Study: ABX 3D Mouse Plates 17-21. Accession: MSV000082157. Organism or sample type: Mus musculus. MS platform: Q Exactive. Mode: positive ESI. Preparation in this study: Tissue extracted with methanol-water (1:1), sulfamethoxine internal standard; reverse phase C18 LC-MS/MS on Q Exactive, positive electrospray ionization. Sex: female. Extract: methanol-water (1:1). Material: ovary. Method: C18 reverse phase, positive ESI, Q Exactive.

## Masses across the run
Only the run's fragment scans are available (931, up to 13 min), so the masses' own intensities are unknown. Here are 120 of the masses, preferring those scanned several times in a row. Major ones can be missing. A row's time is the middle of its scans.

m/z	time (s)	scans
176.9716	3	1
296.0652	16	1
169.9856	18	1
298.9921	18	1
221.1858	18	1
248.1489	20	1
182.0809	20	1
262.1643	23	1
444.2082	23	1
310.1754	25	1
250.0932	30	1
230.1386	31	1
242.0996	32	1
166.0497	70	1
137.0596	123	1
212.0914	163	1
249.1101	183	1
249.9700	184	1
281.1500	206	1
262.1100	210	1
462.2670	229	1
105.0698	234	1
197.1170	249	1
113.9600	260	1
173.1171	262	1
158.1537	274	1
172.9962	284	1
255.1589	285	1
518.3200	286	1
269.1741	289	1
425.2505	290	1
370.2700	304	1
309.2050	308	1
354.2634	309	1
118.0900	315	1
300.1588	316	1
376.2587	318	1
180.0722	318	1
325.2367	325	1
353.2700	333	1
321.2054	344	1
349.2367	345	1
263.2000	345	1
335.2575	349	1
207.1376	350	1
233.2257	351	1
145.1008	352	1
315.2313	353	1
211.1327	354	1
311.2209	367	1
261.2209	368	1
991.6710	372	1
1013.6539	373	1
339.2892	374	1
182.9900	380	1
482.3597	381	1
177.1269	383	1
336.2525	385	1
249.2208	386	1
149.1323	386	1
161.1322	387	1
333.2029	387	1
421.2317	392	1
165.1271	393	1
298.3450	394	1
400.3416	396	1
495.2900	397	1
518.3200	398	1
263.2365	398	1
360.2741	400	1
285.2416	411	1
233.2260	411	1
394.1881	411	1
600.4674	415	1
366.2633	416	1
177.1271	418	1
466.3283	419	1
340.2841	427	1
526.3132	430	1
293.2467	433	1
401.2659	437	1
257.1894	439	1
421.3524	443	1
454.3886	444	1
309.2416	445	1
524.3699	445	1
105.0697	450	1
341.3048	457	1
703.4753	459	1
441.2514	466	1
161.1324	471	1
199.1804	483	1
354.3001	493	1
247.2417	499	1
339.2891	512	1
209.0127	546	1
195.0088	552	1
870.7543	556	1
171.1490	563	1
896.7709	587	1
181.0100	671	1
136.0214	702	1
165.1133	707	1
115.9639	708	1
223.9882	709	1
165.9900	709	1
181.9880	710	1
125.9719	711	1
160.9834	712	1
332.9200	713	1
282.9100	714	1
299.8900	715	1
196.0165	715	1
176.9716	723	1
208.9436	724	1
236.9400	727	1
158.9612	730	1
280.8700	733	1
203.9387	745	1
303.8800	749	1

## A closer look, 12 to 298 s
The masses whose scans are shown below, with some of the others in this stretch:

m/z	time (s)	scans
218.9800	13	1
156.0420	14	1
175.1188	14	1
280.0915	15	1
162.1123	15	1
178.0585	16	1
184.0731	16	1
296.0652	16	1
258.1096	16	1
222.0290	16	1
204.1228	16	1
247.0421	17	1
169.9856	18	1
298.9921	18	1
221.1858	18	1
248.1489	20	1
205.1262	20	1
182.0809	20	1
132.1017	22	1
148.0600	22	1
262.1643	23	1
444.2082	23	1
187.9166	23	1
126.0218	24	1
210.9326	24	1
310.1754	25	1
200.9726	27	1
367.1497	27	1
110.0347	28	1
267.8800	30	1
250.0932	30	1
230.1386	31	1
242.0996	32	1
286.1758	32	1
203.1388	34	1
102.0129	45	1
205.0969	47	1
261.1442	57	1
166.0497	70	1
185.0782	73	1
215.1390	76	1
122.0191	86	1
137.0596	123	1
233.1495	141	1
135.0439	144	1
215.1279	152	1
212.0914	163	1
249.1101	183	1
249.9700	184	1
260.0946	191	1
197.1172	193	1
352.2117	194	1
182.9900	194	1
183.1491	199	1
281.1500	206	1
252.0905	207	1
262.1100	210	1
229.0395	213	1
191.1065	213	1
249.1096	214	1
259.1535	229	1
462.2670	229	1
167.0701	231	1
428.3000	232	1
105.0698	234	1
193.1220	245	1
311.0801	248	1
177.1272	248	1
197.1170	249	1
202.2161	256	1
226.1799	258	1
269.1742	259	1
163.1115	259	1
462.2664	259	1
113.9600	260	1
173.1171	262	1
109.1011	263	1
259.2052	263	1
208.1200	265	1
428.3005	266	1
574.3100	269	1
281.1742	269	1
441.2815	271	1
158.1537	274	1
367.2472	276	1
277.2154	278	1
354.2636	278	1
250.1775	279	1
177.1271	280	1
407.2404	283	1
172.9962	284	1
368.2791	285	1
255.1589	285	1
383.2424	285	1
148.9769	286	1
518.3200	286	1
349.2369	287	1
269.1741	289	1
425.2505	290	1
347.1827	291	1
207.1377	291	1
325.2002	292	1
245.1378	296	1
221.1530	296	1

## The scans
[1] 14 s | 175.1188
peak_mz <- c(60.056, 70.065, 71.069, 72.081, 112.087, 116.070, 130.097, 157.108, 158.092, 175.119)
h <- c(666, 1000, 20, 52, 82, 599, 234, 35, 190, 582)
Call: Level 2: Arginine | C6H14N4O2 | [M+H]+ | N=C(N)NCCCC(N)C(=O)O.
Assigned peaks:
70.065 C4H8N+ loss of C2H7N3O2
72.081 C4H10N+ loss of C2H5N3O2
112.087 C5H10N3+ loss of CH5NO2
116.070 C5H10NO2+ loss of CH5N3
130.097 C5H12N3O+ loss of CH3NO
157.108 C6H13N4O+ loss of H2O
158.092 C6H12N3O2+ loss of NH3
175.119 C6H15N4O2+ (precursor)

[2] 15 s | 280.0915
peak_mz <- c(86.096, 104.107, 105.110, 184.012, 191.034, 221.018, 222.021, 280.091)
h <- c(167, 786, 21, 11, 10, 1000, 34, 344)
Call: Best structure, with high confidence: Glycero-3-phosphocholine, C[N+](C)(C)CCOP(=O)([O-])OCC(O)CO (C8H20NO6P, [M+Na]+). Estimated probability 0.98. Class: Glycerophospholipids.
Assigned peaks:
86.096 C5H12N+ loss of C3H8NaO6P
104.107 C5H14NO+ choline
221.018 C5H11NaO6P+ loss of C3H9N
280.091 C8H20NNaO6P+ (precursor)
Chance of each structure for C8H20NO6P [M+Na]+:
0.98 Glycero-3-phosphocholine, C[N+](C)(C)CCOP(=O)([O-])OCC(O)CO
0.02 not listed

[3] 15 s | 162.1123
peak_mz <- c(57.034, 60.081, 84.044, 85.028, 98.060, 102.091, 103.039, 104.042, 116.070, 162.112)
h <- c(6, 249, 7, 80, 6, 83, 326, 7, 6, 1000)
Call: Ion formula C7H16NO3+; adduct and structure open. Estimated probability 1.00.
Assigned peaks:
60.081 C3H10N+ loss of C4H6O3
85.028 C4H5O2+
102.091 C5H12NO+ loss of C2H4O2
103.039 C4H7O3+ loss of C3H9N
162.112 C7H16NO3+ (precursor)

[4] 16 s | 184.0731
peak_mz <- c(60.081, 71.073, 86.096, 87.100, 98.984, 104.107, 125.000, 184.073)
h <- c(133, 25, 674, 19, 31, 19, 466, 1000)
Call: Phosphocholine, C5H15NO4P, [M]+, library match (level 2). SMILES C[N+](C)(C)CCOP(=O)(O)O. Class: Organic nitrogen compounds / Organonitrogen compounds.
Assigned peaks:
60.081 C3H10N+ protonated trimethylamine
86.096 C5H12N+ loss of H3PO4
98.984 H4O4P+ loss of C5H11N
104.107 C5H14NO+ choline
125.000 C2H6O4P+ loss of C3H9N
184.073 C5H15NO4P+ (precursor)

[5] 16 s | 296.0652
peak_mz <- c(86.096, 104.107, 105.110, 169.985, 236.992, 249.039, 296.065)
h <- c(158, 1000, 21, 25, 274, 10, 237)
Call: Elutes with scan 2, and the two masses fit one molecule, C8H20NO6P, as [M+Na]+ there and [M+K]+ here. Best structure, with high confidence: Glycero-3-phosphocholine, C[N+](C)(C)CCOP(=O)([O-])OCC(O)CO (C8H20NO6P, [M+K]+). Estimated probability 0.95. Class: Glycerophospholipids.
Assigned peaks:
86.096 C5H12N+
104.107 C5H14NO+ choline
236.992 C5H11KO6P+ loss of C3H9N
296.065 C8H20KNO6P+ (precursor)
Chance of each structure for C8H20NO6P [M+K]+:
0.95 Glycero-3-phosphocholine, C[N+](C)(C)CCOP(=O)([O-])OCC(O)CO
0.05 not listed

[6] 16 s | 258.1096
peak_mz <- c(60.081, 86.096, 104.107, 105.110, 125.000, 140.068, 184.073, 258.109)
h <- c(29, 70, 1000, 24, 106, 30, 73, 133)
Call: Appears at about the same time as scan 2, and the two masses fit one molecule, C8H20NO6P, as [M+Na]+ there and [M+H]+ here. Without that clue: [M]+ of Glycero-3-phosphocholine (C8H21NO6P); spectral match. C(OP(=O)(O)OCC[N+](C)(C)C)C(O)CO. Compound class: Lipids and lipid-like molecules > Glycerophospholipids.
Assigned peaks:
60.081 C3H10N+ loss of C5H11O6P
86.096 C5H12N+ loss of C3H9O6P
104.107 C5H14NO+ loss of C3H7O5P
125.000 C2H6O4P+ loss of C6H15NO2
184.073 C5H15NO4P+ loss of C3H6O2
258.109 C8H21NO6P+ (precursor)

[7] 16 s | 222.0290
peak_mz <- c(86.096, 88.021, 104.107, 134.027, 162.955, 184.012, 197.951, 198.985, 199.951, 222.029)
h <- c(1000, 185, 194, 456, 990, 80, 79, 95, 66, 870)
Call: Ion formula C5H14KNO4P+; adduct and structure open. This ion alone may not settle the call. Estimated probability 0.93.
Assigned peaks:
86.096 C5H12N+ loss of H2KO4P
104.107 C5H14NO+ loss of KO3P
162.955 C2H5KO4P+ loss of C3H9N
222.029 C5H14KNO4P+ (precursor)

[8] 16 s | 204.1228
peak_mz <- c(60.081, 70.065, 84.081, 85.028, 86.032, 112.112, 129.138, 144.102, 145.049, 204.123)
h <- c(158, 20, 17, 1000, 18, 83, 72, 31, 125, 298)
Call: Ion formula C9H18NO4+; adduct and structure open. Estimated probability 1.00. Class: Carboxylic acids and derivatives.
Assigned peaks:
60.081 C3H10N+ loss of C6H8O4
85.028 C4H5O2+ loss of C5H13NO2
112.112 C7H14N+ loss of C2H4O4
145.049 C6H9O4+ loss of C3H9N
204.123 C9H18NO4+ (precursor)

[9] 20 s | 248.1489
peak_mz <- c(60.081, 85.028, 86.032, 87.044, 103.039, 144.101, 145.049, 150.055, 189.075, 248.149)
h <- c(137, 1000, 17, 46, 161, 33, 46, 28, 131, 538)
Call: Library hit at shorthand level: CAR 4:0;O | C11H21NO5 | [M+H]+.
Assigned peaks:
60.081 C3H10N+ loss of C8H12O5
85.028 C4H5O2+ loss of C7H17NO3
103.039 C4H7O3+ loss of C7H15NO2
144.101 C7H14NO2+ loss of C4H8O3
189.075 C8H13O5+ loss of C3H9N
248.149 C11H22NO5+ (precursor)

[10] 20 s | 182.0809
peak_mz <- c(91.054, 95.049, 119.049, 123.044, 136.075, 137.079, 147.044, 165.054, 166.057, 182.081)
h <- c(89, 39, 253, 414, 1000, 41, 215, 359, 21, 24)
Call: Level 2: Tyrosine | C9H11NO3 | [M+H]+ | NC(Cc1ccc(O)cc1)C(=O)O. Class: Organic acids and derivatives > Carboxylic acids and derivatives.
Assigned peaks:
91.054 C7H7+ loss of C2H5NO3
95.049 C6H7O+ loss of C3H5NO2
119.049 C8H7O+ loss of CH5NO2
123.044 C7H7O2+ loss of C2H5NO
136.075 C8H10NO+ loss of CH2O2
147.044 C9H7O2+ loss of H2O + NH3
165.054 C9H9O3+ loss of NH3
182.081 C9H12NO3+ (precursor)

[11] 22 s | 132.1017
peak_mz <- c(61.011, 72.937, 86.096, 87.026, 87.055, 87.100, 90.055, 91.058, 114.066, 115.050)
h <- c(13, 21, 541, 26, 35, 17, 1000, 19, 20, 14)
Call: C6H14NO2+; most likely C6H13NO2 as [M+H]+. No structure assigned. Estimated probability 0.98.
Assigned peaks:
86.096 C5H12N+ loss of CH2O2
90.055 C3H8NO2+ loss of C3H6
Chance of each structure for C6H13NO2 [M+H]+:
0.05 2-(propan-2-ylamino)propanoic acid, CC(C)NC(C)C(=O)O
0.05 Leucine, CC(C)CC(N)C(=O)O
0.90 not listed

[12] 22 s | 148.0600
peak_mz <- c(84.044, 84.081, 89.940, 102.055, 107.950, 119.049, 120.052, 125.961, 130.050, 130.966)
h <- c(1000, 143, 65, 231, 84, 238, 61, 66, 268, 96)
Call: Best structure, with high confidence: glutamic acid, NC(CCC(=O)O)C(=O)O (C5H9NO4, [M+H]+). Estimated probability 0.93.
Assigned peaks:
84.044 C4H6NO+ loss of CH2O2 + H2O
102.055 C4H8NO2+ loss of CH2O2
130.050 C5H8NO3+ loss of H2O
Chance of each structure for C5H9NO4 [M+H]+:
0.93 glutamic acid, NC(CCC(=O)O)C(=O)O
0.07 not listed

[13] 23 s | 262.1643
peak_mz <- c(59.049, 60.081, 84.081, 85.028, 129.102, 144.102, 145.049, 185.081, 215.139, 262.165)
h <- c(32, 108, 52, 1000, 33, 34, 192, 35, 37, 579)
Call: Fragments are those of a acylcarnitine. Mass fits CAR 5:0;O, C12H23NO5, as [M+H]+.
Assigned peaks:
60.081 C3H10N+
84.081 C5H10N+ loss of C7H14O5
85.028 C4H5O2+ loss of C8H19NO3
145.049 C6H9O4+ loss of C6H15NO
262.165 C12H24NO5+ (precursor)

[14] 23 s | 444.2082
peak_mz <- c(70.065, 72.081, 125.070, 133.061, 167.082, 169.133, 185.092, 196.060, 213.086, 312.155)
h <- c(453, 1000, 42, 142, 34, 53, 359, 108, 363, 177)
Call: C18H30N5O8+; most likely C18H29N5O8 as [M+H]+. No structure assigned. Estimated probability 1.00. Class: Polypeptides.
Assigned peaks:
70.065 C4H8N+
72.081 C4H10N+
125.070 C6H9N2O+
133.061 C4H9N2O3+
169.133 C9H17N2O+
185.092 C8H13N2O3+
196.060 C9H10NO4+
213.086 C9H13N2O4+
312.155 C14H22N3O5+ loss of C4H8N2O3
Chance of each structure for C18H29N5O8 [M+H]+:
0.18 CC(C)C(NC(=O)C1CCCN1C(=O)C(N)CC(=O)O)C(=O)NC(CC(N)=O)C(=O)O (in silico)
0.82 not listed

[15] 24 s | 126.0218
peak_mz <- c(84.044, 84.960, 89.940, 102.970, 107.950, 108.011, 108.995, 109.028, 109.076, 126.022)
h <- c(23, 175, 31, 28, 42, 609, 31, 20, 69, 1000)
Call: Best structure, with high confidence: Taurine, NCCS(=O)(=O)O (C2H7NO3S, [M+H]+). Estimated probability 0.95.
Assigned peaks:
108.011 C2H6NO2S+ loss of H2O
108.995 C2H5O3S+ loss of NH3
126.022 C2H8NO3S+ (precursor)
Chance of each structure for C2H7NO3S [M+H]+:
0.95 Taurine, NCCS(=O)(=O)O
0.05 not listed

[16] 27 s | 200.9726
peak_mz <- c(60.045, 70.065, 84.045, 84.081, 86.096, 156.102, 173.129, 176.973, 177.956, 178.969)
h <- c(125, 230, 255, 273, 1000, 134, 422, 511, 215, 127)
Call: No formula scored well. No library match.

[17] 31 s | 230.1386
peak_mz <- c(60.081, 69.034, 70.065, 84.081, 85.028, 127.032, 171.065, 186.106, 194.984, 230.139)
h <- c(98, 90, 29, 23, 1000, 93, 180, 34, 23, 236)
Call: acylcarnitine; CAR 4:1; C11H19NO4; [M+H]+.
Assigned peaks:
60.081 C3H10N+ loss of C8H10O4
69.034 C4H5O+ loss of C7H15NO3
85.028 C4H5O2+ loss of C7H15NO2
171.065 C8H11O4+ loss of C3H9N
230.139 C11H20NO4+ (precursor)

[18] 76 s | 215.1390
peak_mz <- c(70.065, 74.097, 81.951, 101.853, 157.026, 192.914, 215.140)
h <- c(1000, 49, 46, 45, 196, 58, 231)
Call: Low-mass fragments fit 70.065 C4H8N+. Candidate ion formulas, none certain: C10H19N2O3+, score 0.24. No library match.

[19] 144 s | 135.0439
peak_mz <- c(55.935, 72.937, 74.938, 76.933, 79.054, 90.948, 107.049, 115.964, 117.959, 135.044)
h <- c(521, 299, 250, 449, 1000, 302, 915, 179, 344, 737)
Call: Ion formula C8H7O2+; adduct and structure open.

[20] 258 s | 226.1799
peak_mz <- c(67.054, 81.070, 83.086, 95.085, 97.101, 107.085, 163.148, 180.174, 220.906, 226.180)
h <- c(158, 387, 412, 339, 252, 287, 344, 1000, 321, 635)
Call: Ion formula C13H24NO2+; adduct and structure open. Estimated probability 1.00.
Assigned peaks:
67.054 C5H7+ loss of C8H17NO2
81.070 C6H9+ loss of C7H15NO2
83.086 C6H11+ loss of C7H13NO2
95.085 C7H11+ loss of C6H13NO2
97.101 C7H13+ loss of C6H11NO2
107.085 C8H11+ loss of C5H13NO2
163.148 C12H19+ loss of CH5NO2
180.174 C12H22N+ loss of CH2O2
226.180 C13H24NO2+ (precursor)

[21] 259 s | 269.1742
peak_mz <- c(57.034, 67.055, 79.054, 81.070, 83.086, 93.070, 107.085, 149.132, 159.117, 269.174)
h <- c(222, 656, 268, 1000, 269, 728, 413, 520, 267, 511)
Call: Ion formula C15H25O4+; adduct and structure open. Estimated probability 1.00.
Assigned peaks:
57.034 C3H5O+
67.055 C5H7+
79.054 C6H7+ loss of C9H18O4
81.070 C6H9+ loss of C9H16O4
83.086 C6H11+ loss of C9H14O4
93.070 C7H9+ loss of C8H16O4
107.085 C8H11+ loss of C7H14O4
149.132 C11H17+ loss of C4H8O4
159.117 C12H15+
269.174 C15H25O4+ (precursor)

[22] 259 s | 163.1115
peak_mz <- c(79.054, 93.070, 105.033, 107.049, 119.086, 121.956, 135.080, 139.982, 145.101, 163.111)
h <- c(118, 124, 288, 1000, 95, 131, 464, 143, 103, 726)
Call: Ion formula C11H15O+; adduct and structure open. May be an in-source fragment. Estimated probability 1.00.
Assigned peaks:
79.054 C6H7+ loss of C5H8O
93.070 C7H9+ loss of C4H6O
105.033 C7H5O+ loss of C4H10
107.049 C7H7O+ loss of C4H8
119.086 C9H11+ loss of C2H4O
135.080 C9H11O+ loss of C2H4
145.101 C11H13+ loss of H2O
163.111 C11H15O+ (precursor)

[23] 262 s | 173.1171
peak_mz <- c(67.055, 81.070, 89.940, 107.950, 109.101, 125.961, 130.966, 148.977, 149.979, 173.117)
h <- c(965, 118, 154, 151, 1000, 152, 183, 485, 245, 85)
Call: C9H17O3+; most likely C9H16O3 as [M+H]+. No structure assigned. Estimated probability 0.91.
Assigned peaks:
67.055 C5H7+ loss of C4H10O3
81.070 C6H9+ loss of C3H8O3
109.101 C8H13+ loss of CH2O2 + H2O
173.117 C9H17O3+ (precursor)

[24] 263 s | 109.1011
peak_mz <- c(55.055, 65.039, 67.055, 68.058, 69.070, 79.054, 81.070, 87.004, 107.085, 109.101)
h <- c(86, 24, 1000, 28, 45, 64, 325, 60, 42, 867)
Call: Ion formula C8H13+; adduct and structure open. Estimated probability 1.00.
Assigned peaks:
55.055 C4H7+ loss of C4H6
67.055 C5H7+ loss of C3H6
69.070 C5H9+ loss of C3H4
79.054 C6H7+ loss of C2H6
81.070 C6H9+ loss of C2H4
109.101 C8H13+ (precursor)

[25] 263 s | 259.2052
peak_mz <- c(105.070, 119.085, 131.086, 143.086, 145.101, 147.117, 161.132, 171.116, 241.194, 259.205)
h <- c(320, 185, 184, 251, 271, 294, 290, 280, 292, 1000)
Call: Ion formula C18H27O+; adduct and structure open. Estimated probability 1.00.
Assigned peaks:
105.070 C8H9+ loss of C10H18O
119.085 C9H11+ loss of C9H16O
131.086 C10H11+ loss of C8H16O
143.086 C11H11+ loss of C7H16O
145.101 C11H13+ loss of C7H14O
147.117 C11H15+ loss of C7H12O
161.132 C12H17+ loss of C6H10O
171.116 C13H15+ loss of C5H12O
241.194 C18H25+ loss of H2O
259.205 C18H27O+ (precursor)

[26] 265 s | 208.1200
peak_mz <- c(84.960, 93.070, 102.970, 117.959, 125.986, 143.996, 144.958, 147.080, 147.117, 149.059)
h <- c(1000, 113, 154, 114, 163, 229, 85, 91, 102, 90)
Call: No formula scored well. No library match.

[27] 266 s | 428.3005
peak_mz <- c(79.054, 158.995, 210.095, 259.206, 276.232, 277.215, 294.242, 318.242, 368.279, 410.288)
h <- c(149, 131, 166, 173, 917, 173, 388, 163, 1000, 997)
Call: Ion formula C23H42NO6+; adduct and structure open. Estimated probability 0.99.
Assigned peaks:
79.054 C6H7+
276.232 C18H30NO+ loss of C5H12O5
277.215 C18H29O2+ loss of C5H13NO4
294.242 C18H32NO2+ loss of C5H10O4
318.242 C20H32NO2+
368.279 C21H38NO4+ loss of C2H4O2

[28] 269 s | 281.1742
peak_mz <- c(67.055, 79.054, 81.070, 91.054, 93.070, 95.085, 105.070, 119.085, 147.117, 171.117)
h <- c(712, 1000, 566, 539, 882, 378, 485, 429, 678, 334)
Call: Ion formula C16H25O4+; adduct and structure open. Estimated probability 1.00.
Assigned peaks:
67.055 C5H7+
79.054 C6H7+
81.070 C6H9+
91.054 C7H7+ loss of C9H18O4
93.070 C7H9+ loss of C9H16O4
95.085 C7H11+ loss of C9H14O4
105.070 C8H9+ loss of C8H16O4
119.085 C9H11+ loss of C7H14O4
147.117 C11H15+ loss of C5H10O4
171.117 C13H15+

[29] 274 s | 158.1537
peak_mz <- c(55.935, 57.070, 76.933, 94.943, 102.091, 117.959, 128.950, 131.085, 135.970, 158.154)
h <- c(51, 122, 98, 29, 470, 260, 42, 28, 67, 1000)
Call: C9H20NO+; most likely C9H19NO as [M+H]+. No structure assigned. Estimated probability 0.93.
Assigned peaks:
57.070 C4H9+ loss of C5H11NO
102.091 C5H12NO+ loss of C4H8
158.154 C9H20NO+ (precursor)

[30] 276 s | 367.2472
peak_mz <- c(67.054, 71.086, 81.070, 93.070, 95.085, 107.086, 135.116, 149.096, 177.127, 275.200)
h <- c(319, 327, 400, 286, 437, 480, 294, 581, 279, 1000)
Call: Ion formula C21H35O5+; adduct and structure open. Estimated probability 0.99.
Assigned peaks:
67.054 C5H7+
71.086 C5H11+
81.070 C6H9+
93.070 C7H9+
95.085 C7H11+
107.086 C8H11+
135.116 C10H15+
149.096 C10H13O+
177.127 C12H17O+ loss of C9H18O4
275.200 C18H27O2+ loss of C3H8O3

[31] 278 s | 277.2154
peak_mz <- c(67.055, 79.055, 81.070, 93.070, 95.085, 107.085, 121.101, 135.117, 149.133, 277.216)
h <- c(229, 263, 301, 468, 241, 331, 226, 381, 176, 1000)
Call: Ion formula C18H29O2+; adduct and structure open. Estimated probability 1.00.
Assigned peaks:
67.055 C5H7+
79.055 C6H7+ loss of C12H22O2
81.070 C6H9+ loss of C12H20O2
93.070 C7H9+ loss of C11H20O2
95.085 C7H11+ loss of C11H18O2
107.085 C8H11+ loss of C10H18O2
121.101 C9H13+ loss of C9H16O2
135.117 C10H15+ loss of C8H14O2
149.133 C11H17+ loss of C7H12O2
277.216 C18H29O2+ (precursor)

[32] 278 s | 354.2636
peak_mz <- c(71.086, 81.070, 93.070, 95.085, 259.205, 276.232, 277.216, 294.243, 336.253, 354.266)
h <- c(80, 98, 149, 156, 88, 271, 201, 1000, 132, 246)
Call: Ion formula C20H36NO4+; adduct and structure open. Estimated probability 1.00.
Assigned peaks:
71.086 C5H11+
81.070 C6H9+
93.070 C7H9+
95.085 C7H11+
259.205 C18H27O+
276.232 C18H30NO+ loss of C2H6O3
277.216 C18H29O2+ loss of C2H7NO2
294.243 C18H32NO2+ loss of C2H4O2
336.253 C20H34NO3+ loss of H2O
354.266 C20H36NO4+ (precursor)

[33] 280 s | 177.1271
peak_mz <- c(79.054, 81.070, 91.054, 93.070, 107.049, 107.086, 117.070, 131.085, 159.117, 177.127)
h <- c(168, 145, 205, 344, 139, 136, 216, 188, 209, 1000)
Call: Ion formula C12H17O+; adduct and structure open. Estimated probability 1.00.
Assigned peaks:
79.054 C6H7+ loss of C6H10O
81.070 C6H9+ loss of C6H8O
91.054 C7H7+ loss of C5H10O
93.070 C7H9+ loss of C5H8O
107.049 C7H7O+ loss of C5H10
107.086 C8H11+ loss of C4H6O
117.070 C9H9+ loss of C3H8O
131.085 C10H11+ loss of C2H6O
159.117 C12H15+ loss of H2O
177.127 C12H17O+ (precursor)

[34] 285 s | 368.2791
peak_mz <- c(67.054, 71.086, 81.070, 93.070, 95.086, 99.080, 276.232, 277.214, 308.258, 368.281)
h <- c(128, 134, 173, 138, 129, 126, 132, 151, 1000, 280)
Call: Ion formula C21H38NO4+; adduct and structure open. Estimated probability 1.00.
Assigned peaks:
67.054 C5H7+
71.086 C5H11+
81.070 C6H9+
93.070 C7H9+
95.086 C7H11+
99.080 C6H11O+
276.232 C18H30NO+ loss of C3H8O3
308.258 C19H34NO2+ loss of C2H4O2
368.281 C21H38NO4+ (precursor)

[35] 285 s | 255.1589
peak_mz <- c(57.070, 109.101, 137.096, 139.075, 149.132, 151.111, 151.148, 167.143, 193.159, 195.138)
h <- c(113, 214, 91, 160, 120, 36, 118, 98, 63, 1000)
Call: C14H23O4+; most likely C14H22O4 as [M+H]+. No structure assigned. Estimated probability 0.91.
Assigned peaks:
57.070 C4H9+ loss of C10H14O4
109.101 C8H13+ loss of C6H10O4
137.096 C9H13O+ loss of C5H10O3
139.075 C8H11O2+ loss of C6H12O2
149.132 C11H17+ loss of C3H6O4
151.148 C11H19+ loss of C3H4O4
167.143 C11H19O+ loss of C3H4O3
193.159 C13H21O+ loss of CH2O3
195.138 C12H19O2+ loss of C2H4O2

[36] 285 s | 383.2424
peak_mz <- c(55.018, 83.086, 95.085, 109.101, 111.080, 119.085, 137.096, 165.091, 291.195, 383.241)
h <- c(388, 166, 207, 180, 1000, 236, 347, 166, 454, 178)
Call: Ion formula C21H35O6+; adduct and structure open. Estimated probability 0.95.
Assigned peaks:
55.018 C3H3O+
83.086 C6H11+
95.085 C7H11+
109.101 C8H13+
111.080 C7H11O+
119.085 C9H11+
137.096 C9H13O+
165.091 C10H13O2+
291.195 C18H27O3+ loss of C3H8O3
383.241 C21H35O6+ (precursor)

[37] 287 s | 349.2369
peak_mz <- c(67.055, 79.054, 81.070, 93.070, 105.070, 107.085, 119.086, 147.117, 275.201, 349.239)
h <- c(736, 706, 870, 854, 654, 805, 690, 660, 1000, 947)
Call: Ion formula C21H33O4+; adduct and structure open. Estimated probability 0.99.
Assigned peaks:
67.055 C5H7+
79.054 C6H7+
81.070 C6H9+
93.070 C7H9+
105.070 C8H9+
107.085 C8H11+
119.086 C9H11+
147.117 C11H15+
275.201 C18H27O2+ loss of C3H6O2
349.239 C21H33O4+ (precursor)

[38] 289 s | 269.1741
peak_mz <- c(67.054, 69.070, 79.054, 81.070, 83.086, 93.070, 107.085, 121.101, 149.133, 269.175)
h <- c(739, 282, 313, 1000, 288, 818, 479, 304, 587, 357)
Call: Ion formula C15H25O4+; adduct and structure open. Estimated probability 1.00.
Assigned peaks:
67.054 C5H7+
69.070 C5H9+
79.054 C6H7+ loss of C9H18O4
81.070 C6H9+ loss of C9H16O4
83.086 C6H11+ loss of C9H14O4
93.070 C7H9+ loss of C8H16O4
107.085 C8H11+ loss of C7H14O4
121.101 C9H13+ loss of C6H12O4
149.133 C11H17+ loss of C4H8O4
269.175 C15H25O4+ (precursor)

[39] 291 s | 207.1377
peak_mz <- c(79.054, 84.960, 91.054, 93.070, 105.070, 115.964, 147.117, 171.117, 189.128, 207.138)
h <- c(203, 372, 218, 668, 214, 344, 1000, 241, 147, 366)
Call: Ion formula C13H19O2+; adduct and structure open. Estimated probability 1.00.
Assigned peaks:
79.054 C6H7+ loss of C7H12O2
91.054 C7H7+ loss of C6H12O2
93.070 C7H9+ loss of C6H10O2
105.070 C8H9+ loss of C5H10O2
147.117 C11H15+ loss of C2H4O2
171.117 C13H15+ loss of 2 H2O
189.128 C13H17O+ loss of H2O
207.138 C13H19O2+ (precursor)

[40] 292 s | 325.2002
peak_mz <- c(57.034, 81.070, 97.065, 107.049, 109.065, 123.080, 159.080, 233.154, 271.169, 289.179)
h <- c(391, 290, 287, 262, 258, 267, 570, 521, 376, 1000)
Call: Ion formula C18H29O5+; adduct and structure open. This ion alone may not settle the call. Estimated probability 0.97.
Assigned peaks:
57.034 C3H5O+
81.070 C6H9+
97.065 C6H9O+
107.049 C7H7O+
109.065 C7H9O+
123.080 C8H11O+
159.080 C11H11O+
233.154 C15H21O2+ loss of C3H8O3
271.169 C18H23O2+ loss of 3 H2O
289.179 C18H25O3+ loss of 2 H2O

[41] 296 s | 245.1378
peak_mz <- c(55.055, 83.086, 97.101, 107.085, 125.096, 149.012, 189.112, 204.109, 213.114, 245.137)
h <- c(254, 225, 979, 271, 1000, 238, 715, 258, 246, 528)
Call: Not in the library, but it fragments like Diethyl 2-methyl-3-oxosuccinate (CCOC(=O)C(=O)C(C)C(=O)OCC) offset by +42.0470 = +C3H6. (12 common, 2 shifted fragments) That gives C12H20O5 ([M+H]+). The formula is firmer than the structure.
Assigned peaks:
55.055 C4H7+ loss of C8H14O5
83.086 C6H11+ loss of C6H10O5
97.101 C7H13+ loss of C5H8O5
107.085 C8H11+ loss of C4H10O5
125.096 C8H13O+ loss of C4H8O4
189.112 C9H17O4+ loss of C3H4O
245.137 C12H21O5+ (precursor)

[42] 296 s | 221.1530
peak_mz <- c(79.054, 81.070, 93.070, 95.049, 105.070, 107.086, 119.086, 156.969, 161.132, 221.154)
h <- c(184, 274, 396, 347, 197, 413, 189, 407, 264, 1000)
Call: Ion formula C14H21O2+; adduct and structure open. Estimated probability 1.00.
Assigned peaks:
79.054 C6H7+ loss of C8H14O2
81.070 C6H9+ loss of C8H12O2
93.070 C7H9+ loss of C7H12O2
95.049 C6H7O+ loss of C8H14O
105.070 C8H9+ loss of C6H12O2
107.086 C8H11+ loss of C6H10O2
119.086 C9H11+ loss of C5H10O2
161.132 C12H17+ loss of C2H4O2
221.154 C14H21O2+ (precursor)

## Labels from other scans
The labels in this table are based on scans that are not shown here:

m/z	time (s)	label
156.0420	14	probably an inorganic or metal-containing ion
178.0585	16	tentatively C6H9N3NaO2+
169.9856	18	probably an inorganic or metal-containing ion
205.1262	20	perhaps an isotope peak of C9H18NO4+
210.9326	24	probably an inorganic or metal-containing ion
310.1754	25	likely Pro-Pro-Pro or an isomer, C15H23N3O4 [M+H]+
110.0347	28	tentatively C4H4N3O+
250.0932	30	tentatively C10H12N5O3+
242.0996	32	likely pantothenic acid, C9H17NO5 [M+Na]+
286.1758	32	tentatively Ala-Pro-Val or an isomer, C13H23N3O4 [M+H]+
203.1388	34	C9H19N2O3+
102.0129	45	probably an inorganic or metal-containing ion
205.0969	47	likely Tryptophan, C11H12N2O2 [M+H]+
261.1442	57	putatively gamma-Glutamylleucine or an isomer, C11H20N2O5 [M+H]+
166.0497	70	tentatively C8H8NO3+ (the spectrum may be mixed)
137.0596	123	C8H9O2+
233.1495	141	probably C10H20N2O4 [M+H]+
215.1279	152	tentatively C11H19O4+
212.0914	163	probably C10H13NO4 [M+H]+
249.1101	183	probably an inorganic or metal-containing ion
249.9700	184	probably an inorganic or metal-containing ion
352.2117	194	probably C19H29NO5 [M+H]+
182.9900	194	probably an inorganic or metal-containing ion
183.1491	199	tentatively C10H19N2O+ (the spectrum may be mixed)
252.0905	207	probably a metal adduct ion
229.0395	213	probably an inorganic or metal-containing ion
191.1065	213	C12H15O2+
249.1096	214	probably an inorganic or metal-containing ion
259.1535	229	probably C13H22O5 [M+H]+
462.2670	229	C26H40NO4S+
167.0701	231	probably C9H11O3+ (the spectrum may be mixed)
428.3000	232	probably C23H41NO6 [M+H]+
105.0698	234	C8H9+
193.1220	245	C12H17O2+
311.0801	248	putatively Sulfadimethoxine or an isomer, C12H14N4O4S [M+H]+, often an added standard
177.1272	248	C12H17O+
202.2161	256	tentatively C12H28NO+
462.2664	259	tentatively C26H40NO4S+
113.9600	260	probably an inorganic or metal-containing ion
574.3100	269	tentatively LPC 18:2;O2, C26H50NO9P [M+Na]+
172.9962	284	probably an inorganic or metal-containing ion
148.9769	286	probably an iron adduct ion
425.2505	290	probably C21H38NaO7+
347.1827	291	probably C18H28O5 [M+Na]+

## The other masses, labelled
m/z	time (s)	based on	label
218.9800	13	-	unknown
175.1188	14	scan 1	putatively Arginine, C6H14N4O2 [M+H]+
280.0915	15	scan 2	Glycero-3-phosphocholine, C8H20NO6P [M+Na]+
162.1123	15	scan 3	C7H16NO3+
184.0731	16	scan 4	putatively Phosphocholine, C5H15NO4P [M]+
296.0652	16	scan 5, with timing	probably [M+K]+ of the molecule that gives 280.0915 (Glycero-3-phosphocholine)
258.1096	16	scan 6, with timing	putatively Glycero-3-phosphocholine, C8H21NO6P [M]+, though it may just be [M+H]+ of the molecule that gives 280.0915 (Glycero-3-phosphocholine)
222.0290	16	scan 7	probably C5H14KNO4P+
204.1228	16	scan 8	C9H18NO4+
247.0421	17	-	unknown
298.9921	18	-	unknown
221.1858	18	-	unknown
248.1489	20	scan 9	putatively CAR 4:0;O, C11H21NO5 [M+H]+
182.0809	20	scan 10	putatively Tyrosine, C9H11NO3 [M+H]+
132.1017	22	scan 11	probably C6H13NO2 [M+H]+
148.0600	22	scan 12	glutamic acid, C5H9NO4 [M+H]+
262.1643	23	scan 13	CAR 5:0;O, C12H23NO5 [M+H]+
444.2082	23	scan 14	probably C18H29N5O8 [M+H]+
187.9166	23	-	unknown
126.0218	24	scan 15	Taurine, C2H7NO3S [M+H]+
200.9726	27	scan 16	unknown
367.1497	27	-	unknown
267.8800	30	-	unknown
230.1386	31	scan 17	CAR 4:1, C11H19NO4 [M+H]+
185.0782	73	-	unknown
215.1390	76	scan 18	unknown
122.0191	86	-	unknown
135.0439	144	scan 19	probably C8H7O2+
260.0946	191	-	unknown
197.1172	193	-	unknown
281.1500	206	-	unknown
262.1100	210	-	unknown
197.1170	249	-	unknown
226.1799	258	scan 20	C13H24NO2+
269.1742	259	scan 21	C15H25O4+
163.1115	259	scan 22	C11H15O+
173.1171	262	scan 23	probably C9H16O3 [M+H]+
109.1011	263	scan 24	C8H13+
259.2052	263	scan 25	C18H27O+
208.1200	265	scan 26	unknown
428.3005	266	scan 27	C23H42NO6+
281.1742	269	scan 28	C16H25O4+
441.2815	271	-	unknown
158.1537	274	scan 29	probably C9H19NO [M+H]+
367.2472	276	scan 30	C21H35O5+
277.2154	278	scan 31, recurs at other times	C18H29O2+ (perhaps background, or a peak's tail)
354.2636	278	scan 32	C20H36NO4+
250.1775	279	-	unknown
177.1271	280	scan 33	C12H17O+
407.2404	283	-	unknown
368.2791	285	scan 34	C21H38NO4+
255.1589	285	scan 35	probably C14H22O4 [M+H]+
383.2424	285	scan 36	C21H35O6+
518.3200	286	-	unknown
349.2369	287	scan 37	C21H33O4+
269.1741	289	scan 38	C15H25O4+
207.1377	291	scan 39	C13H19O2+
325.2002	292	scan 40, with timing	probably [M+H]+ of the molecule that gives 347.1827 (C18H28O5)
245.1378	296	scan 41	probably C12H20O5 [M+H]+
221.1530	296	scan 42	C14H21O2+

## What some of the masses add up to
- At 15 s, 2 masses probably come from one molecule, Glycero-3-phosphocholine (C8H20NO6P): 280.0915 [M+Na]+ and 296.0652 [M+K]+.
- At 291 s, 2 masses probably come from one molecule, C18H28O5: 347.1827 [M+Na]+ and 325.2002 [M+H]+.